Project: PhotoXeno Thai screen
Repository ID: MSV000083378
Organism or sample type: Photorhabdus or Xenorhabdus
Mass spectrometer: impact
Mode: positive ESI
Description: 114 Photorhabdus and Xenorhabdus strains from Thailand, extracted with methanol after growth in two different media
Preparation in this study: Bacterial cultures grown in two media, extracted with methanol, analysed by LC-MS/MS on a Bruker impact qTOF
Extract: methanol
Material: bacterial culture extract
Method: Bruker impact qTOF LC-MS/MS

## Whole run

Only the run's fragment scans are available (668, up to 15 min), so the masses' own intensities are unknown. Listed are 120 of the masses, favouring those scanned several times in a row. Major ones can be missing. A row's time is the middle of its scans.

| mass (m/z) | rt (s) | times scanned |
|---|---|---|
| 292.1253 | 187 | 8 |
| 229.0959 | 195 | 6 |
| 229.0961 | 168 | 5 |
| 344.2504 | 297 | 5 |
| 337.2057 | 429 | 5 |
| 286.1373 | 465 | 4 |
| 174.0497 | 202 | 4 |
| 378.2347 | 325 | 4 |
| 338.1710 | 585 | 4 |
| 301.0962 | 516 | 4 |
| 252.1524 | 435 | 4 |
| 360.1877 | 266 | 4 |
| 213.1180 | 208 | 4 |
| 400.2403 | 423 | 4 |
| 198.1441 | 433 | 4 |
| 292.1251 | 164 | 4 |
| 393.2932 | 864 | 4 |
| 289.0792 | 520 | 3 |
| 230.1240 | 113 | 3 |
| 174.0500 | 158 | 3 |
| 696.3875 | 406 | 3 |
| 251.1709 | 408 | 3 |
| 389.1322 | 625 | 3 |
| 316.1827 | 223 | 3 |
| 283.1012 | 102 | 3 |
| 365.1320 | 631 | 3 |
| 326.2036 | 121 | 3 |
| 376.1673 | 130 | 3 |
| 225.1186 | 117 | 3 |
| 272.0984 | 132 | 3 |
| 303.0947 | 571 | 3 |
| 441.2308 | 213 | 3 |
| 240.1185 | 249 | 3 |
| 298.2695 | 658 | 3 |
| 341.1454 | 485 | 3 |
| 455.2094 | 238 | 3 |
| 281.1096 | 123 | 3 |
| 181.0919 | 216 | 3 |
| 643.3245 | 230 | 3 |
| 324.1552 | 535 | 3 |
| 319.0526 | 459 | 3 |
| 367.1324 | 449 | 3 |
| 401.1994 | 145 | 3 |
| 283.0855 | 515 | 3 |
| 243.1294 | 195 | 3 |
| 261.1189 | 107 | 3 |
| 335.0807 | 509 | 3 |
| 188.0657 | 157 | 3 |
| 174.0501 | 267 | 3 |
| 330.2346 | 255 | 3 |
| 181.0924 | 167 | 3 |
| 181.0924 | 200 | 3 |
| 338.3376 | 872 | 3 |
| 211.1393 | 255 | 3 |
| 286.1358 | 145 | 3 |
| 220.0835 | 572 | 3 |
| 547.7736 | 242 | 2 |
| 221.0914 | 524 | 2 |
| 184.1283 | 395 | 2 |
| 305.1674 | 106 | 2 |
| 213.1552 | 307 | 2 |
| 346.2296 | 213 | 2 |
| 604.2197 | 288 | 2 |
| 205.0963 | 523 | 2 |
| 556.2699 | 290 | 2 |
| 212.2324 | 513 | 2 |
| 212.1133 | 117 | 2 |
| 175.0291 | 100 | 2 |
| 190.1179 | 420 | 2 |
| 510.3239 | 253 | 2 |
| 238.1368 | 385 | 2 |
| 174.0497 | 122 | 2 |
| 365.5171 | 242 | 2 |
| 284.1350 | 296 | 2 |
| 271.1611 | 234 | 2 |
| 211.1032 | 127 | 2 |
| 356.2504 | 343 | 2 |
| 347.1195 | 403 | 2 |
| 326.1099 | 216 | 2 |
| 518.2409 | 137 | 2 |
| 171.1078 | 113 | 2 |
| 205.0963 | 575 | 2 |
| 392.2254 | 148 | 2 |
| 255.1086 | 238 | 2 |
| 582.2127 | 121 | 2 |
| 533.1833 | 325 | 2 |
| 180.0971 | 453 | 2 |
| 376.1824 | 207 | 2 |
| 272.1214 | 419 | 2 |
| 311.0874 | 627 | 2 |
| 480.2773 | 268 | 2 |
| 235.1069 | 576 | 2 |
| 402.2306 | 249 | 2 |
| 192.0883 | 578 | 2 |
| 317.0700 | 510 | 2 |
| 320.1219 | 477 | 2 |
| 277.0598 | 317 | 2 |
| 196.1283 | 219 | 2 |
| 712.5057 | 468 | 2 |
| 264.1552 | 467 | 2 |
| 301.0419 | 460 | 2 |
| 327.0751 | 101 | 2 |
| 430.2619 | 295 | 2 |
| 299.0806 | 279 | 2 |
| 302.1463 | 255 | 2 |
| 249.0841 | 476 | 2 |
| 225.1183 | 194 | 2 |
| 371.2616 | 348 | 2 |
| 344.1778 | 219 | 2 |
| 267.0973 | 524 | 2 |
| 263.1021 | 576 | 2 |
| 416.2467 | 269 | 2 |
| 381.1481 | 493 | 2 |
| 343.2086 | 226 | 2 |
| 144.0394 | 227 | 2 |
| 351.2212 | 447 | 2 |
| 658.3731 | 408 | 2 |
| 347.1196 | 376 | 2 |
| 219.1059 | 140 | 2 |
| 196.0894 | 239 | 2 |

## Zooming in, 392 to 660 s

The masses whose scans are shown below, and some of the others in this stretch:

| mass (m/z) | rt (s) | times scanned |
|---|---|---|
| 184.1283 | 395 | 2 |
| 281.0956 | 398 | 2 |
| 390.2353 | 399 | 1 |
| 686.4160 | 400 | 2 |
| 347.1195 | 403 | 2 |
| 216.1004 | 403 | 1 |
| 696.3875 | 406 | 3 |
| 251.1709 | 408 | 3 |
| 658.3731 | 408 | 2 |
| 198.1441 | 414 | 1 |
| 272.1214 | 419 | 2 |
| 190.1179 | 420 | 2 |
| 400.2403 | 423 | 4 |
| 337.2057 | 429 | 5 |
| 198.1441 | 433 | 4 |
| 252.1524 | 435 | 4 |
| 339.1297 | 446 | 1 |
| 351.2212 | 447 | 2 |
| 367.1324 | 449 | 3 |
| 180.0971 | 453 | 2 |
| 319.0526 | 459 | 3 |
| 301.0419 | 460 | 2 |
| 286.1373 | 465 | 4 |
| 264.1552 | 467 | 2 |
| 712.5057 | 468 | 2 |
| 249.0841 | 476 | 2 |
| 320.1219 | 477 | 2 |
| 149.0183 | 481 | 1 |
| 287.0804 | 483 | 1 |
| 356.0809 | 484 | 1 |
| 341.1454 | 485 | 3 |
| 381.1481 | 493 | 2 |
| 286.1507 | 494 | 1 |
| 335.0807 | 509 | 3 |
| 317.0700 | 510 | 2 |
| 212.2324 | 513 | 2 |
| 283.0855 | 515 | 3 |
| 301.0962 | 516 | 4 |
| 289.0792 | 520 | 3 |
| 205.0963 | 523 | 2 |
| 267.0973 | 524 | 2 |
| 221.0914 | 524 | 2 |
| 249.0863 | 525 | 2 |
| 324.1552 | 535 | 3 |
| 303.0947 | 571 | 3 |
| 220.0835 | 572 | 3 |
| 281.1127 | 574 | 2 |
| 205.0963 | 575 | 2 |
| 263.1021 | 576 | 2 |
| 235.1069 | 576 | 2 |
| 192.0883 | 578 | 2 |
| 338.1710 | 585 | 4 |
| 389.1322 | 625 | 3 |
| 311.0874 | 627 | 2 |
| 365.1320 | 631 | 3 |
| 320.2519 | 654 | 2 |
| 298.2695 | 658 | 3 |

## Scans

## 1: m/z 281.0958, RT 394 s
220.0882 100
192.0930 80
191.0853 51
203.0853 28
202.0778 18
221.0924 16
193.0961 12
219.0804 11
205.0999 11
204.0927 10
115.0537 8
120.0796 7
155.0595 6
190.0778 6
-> Likely calcium adduct ion: CaC14H22OCl+.

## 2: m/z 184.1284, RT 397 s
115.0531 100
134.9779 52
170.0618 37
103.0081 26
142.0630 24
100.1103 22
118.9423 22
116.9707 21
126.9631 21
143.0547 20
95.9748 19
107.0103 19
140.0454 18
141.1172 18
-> By mass alone: 100.1103 C6H14N+.

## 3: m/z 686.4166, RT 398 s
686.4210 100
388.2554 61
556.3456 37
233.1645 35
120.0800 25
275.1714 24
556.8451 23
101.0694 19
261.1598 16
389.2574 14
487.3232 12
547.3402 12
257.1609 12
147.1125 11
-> By mass alone: 101.0694 C4H9N2O+.

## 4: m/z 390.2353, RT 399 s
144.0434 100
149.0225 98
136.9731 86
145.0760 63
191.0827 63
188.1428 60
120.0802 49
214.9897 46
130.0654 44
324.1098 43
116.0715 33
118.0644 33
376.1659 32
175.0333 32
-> Tentative composition C21H32N3O4+. A better scan would help confirm this.
Peaks:
- 116.0715 C5H10NO2+
- 118.0644 C8H8N+
- 130.0654 C9H8N+
- 144.0434 C9H6NO+
- 145.0760 C9H9N2+
- 149.0225 C8H5O3+
- 188.1428 C13H18N+
- 191.0827 C15H11+

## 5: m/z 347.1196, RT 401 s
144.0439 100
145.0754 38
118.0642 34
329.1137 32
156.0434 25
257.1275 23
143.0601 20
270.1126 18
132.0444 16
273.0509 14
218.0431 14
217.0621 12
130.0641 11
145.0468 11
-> Likely calcium adduct ion: CaC17H25NO2S+.

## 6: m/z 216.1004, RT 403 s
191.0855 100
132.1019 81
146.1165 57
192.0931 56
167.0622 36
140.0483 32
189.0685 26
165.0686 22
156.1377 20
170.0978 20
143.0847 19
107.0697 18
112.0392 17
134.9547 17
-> Tentative composition C13H14NO2+. This spectrum alone may not be enough to confirm it. Some main peaks are unassigned, so the spectrum may be mixed.

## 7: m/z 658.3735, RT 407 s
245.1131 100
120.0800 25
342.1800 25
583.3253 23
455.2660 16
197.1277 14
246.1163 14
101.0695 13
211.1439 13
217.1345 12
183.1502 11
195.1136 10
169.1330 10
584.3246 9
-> By mass alone: 101.0695 C4H9N2O+.

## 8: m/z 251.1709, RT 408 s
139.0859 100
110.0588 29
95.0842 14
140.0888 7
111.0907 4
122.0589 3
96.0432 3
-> Formula candidates: C14H23N2O2+, score 0.20.

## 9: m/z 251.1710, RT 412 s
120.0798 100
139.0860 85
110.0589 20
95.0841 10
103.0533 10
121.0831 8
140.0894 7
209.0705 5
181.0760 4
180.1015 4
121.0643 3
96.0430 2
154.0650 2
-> Formula candidates: C14H23N2O2+, score 0.18.

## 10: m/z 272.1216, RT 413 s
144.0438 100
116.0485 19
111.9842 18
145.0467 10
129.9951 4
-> Formula candidates: C11H18N3O5+, score 0.23.

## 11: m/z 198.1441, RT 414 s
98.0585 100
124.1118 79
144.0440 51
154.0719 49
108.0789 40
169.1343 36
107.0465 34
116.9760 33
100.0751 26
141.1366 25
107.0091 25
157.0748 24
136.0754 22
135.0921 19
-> By mass alone: 141.1366 C8H17N2+.

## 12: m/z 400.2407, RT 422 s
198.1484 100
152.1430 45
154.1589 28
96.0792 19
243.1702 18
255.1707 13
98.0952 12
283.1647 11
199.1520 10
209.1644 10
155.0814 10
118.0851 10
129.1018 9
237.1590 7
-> Formula candidates: C19H34N3O6+, score 0.66. The first would be C19H33N3O6 as [M+H]+. If C19H34N3O6+: fragments: 283.1647 C14H23N2O4+, 237.1590 C13H21N2O2+, 209.1644 C12H21N2O+, 198.1484 C11H20NO2+, 155.0814 C7H11N2O2+, 154.1589 C10H20N+, 152.1430 C10H18N+, 129.1018 C6H13N2O+, 118.0851 C5H12NO2+, 98.0952 C6H12N+, 96.0792 C6H10N+.

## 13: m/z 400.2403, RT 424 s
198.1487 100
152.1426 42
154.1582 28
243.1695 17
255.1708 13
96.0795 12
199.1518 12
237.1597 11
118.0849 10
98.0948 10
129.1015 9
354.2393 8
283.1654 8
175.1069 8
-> Formula candidates: C19H34N3O6+, score 0.12. By mass alone: 154.1582 C10H20N+, 118.0849 C5H12NO2+, 98.0948 C6H12N+.

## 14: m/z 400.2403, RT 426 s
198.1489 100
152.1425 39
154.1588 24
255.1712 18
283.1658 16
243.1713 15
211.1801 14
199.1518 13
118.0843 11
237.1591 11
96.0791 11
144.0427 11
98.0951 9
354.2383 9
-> Formula candidates: C19H34N3O6+, score 0.57. The first would be C19H33N3O6 as [M+H]+. If C19H34N3O6+: fragment formulas: 354.2383 C18H32N3O4+, 237.1591 C13H21N2O2+, 211.1801 C12H23N2O+, 198.1489 C11H20NO2+, 154.1588 C10H20N+, 152.1425 C10H18N+, 144.0427 C9H6NO+, 118.0843 C5H12NO2+, 98.0951 C6H12N+, 96.0791 C6H10N+.

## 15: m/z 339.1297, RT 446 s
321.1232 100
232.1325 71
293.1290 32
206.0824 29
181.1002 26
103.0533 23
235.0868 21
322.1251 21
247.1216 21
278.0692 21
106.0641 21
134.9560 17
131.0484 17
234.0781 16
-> Tentative composition C19H19N2O4+.
Peaks:
- 103.0533 C8H7+
- 106.0641 C7H8N+
- 131.0484 C9H7O+
- 181.1002 C14H13+
- 235.0868 C15H11N2O+
- 247.1216 C17H15N2+ loss of C2H4O4
- 293.1290 C18H17N2O2+ loss of CH2O2
- 321.1232 C19H17N2O3+ loss of H2O

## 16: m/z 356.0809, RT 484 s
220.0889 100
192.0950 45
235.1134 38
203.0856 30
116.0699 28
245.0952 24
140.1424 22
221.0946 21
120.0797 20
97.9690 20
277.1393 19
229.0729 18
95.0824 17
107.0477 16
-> Formula candidates: C15H19ClN3O3S+, score 0.12. By mass alone: 140.1424 C9H18N+, 116.0699 C5H10NO2+.

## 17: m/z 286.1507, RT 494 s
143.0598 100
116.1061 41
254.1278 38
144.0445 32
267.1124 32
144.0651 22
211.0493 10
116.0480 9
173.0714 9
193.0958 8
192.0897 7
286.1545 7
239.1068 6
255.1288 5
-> Formula candidates: C16H20N3O2+, score 0.32.

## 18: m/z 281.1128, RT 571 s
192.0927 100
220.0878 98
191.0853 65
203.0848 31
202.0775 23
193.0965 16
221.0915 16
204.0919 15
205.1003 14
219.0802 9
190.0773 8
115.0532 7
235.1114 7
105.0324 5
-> [M+H]+ of C18H16O3, probably xenofuranone, COC1=C(c2ccccc2)C(Cc2ccccc2)OC1=O. A better scan would help confirm this.
Structure candidates for C18H16O3 [M+H]+, most likely first:
- 72% xenofuranone, COC1=C(c2ccccc2)C(Cc2ccccc2)OC1=O
- 3% 2-methoxy-5,5-diphenylpenta-2,4-dienoic acid, COC(=CC=C(c1ccccc1)c1ccccc1)C(=O)O
- 25% other
Peaks:
- 105.0324 C7H5O+
- 115.0532 C9H7+
- 191.0853 C15H11+ loss of C3H6O3
- 203.0848 C16H11+ loss of C2H6O3
- 205.1003 C16H13+ loss of C2H4O3
- 219.0802 C16H11O+ loss of C2H6O2
- 235.1114 C17H15O+ loss of CH2O2

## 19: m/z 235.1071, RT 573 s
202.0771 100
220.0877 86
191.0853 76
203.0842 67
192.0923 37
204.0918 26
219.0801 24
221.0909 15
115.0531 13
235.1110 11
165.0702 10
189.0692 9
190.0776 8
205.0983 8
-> Formula candidates: C9H19N2O3S+, score 0.08.

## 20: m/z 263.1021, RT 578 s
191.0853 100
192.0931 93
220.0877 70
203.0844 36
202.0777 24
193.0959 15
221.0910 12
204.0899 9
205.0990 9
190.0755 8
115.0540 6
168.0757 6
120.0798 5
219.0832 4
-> Elutes with scan 18, and the two masses fit one molecule, C18H16O3, as [M+H]+ there and [M+H-H2O]+ here. Without that clue: Formula candidates: C16H16NaO2+, score 0.08.

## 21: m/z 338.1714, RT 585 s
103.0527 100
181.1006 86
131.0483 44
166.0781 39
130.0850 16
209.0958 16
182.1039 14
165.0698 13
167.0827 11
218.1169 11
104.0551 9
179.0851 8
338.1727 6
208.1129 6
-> Formula candidates: C14H29NO6P+, score 0.33.

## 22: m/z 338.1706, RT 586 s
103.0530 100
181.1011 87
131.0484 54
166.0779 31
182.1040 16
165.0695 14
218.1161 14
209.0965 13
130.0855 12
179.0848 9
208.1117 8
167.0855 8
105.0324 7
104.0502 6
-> Formula candidates: C16H24N3O5+, score 0.29; C14H29NO6P+, score 0.25.

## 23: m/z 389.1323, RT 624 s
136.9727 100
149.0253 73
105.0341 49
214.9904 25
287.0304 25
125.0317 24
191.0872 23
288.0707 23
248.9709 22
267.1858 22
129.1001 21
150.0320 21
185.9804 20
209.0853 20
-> Tentative composition C22H22NaO5+. This ion alone may not settle the call. Some main peaks are unassigned, so the spectrum may be mixed.

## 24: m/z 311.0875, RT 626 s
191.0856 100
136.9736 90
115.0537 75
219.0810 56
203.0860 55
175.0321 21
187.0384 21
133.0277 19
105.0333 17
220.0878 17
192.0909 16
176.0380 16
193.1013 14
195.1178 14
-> Tentative composition C18H15O5+.
Peaks:
- 105.0333 C7H5O+
- 115.0537 C9H7+
- 133.0277 C8H5O2+
- 187.0384 C11H7O3+
- 191.0856 C15H11+
- 193.1013 C15H13+
- 195.1178 C15H15+
- 203.0860 C16H11+
- 219.0810 C16H11O+ loss of C2H4O4

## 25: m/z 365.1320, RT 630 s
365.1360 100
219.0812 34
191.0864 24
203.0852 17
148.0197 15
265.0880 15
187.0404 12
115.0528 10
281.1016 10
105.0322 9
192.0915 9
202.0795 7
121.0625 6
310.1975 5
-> Unknown.

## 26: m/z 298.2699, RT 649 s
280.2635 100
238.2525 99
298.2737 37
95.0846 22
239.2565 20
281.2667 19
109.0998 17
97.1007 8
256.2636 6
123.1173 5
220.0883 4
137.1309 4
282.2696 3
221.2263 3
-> C18H36NO2+; most likely C18H35NO2 as [M+H]+. No structure assigned.
Structure candidates for C18H35NO2 [M+H]+, most likely first:
- 12% CC(=O)NCCCCCCCC=CCCCCCCCO (in silico)
- 3% C=CCCCCCCCCCCCC(O)C(C)NC(C)=O (in silico)
- 85% other
Peaks:
- 95.0846 C7H11+
- 97.1007 C7H13+
- 109.0998 C8H13+
- 123.1173 C9H15+
- 238.2525 C16H32N+ loss of C2H4O2
- 256.2636 C16H34NO+ loss of C2H2O
- 280.2635 C18H34NO+ loss of H2O
- 298.2737 C18H36NO2+ precursor

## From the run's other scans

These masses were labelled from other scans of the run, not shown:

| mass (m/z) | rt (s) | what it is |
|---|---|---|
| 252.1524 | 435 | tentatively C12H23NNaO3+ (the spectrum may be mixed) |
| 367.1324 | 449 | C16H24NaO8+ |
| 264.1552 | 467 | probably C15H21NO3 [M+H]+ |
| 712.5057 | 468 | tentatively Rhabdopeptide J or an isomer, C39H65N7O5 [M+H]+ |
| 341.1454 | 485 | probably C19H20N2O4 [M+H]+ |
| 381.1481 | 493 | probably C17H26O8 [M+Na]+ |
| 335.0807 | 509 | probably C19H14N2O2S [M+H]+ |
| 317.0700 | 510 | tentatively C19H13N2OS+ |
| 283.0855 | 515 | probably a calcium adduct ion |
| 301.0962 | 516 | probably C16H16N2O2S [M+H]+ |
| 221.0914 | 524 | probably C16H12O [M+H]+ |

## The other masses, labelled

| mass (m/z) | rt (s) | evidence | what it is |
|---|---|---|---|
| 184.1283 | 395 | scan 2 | unknown |
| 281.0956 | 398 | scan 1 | probably a calcium adduct ion |
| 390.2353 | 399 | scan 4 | tentatively C21H32N3O4+ |
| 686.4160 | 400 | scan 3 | unknown |
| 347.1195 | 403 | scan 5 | probably a calcium adduct ion |
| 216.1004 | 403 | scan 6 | tentatively C13H14NO2+ (the spectrum may be mixed) |
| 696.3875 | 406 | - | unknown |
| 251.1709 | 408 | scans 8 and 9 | unknown |
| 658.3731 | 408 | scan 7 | unknown |
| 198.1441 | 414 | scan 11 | unknown |
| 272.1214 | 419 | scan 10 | unknown |
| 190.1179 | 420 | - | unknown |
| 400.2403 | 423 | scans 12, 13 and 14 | unknown |
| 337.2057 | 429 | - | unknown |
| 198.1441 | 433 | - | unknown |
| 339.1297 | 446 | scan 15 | tentatively C19H19N2O4+ |
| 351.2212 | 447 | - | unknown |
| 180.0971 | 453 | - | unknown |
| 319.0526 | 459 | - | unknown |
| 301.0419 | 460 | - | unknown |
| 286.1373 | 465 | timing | probably [M+Na]+ of the molecule that gives 264.1552 (C15H21NO3) |
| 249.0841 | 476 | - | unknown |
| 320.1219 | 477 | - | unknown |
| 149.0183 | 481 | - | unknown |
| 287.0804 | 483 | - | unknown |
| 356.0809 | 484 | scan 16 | unknown |
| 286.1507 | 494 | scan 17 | unknown |
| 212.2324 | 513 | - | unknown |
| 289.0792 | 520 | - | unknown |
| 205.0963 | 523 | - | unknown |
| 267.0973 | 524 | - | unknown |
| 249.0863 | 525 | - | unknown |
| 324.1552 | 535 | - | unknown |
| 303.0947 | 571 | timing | probably [M+Na]+ of the molecule that gives 281.1127 (likely xenofuranone) |
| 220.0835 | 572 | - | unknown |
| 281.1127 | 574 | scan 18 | likely xenofuranone, C18H16O3 [M+H]+ |
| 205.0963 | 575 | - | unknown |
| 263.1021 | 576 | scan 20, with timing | probably [M+H-H2O]+ of the molecule that gives 281.1127 (likely xenofuranone) |
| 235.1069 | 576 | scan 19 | unknown |
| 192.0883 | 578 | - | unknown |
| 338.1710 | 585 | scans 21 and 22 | unknown |
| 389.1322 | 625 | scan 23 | tentatively C22H22NaO5+ (the spectrum may be mixed) |
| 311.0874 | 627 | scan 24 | tentatively C18H15O5+ |
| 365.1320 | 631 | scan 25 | unknown |
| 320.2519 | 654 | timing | probably [M+Na]+ of the molecule that gives 298.2695 (C18H35NO2) |
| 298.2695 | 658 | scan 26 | probably C18H35NO2 [M+H]+ |

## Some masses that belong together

- At 467 s, 2 masses probably come from one molecule, C15H21NO3: 264.1552 [M+H]+ and 286.1373 [M+Na]+.
- At 574 s, 3 masses probably come from one molecule, likely xenofuranone (C18H16O3): 281.1127 [M+H]+, 303.0947 [M+Na]+ and 263.1021 [M+H-H2O]+.
- At 658 s, 2 masses probably come from one molecule, C18H35NO2: 298.2695 [M+H]+ and 320.2519 [M+Na]+.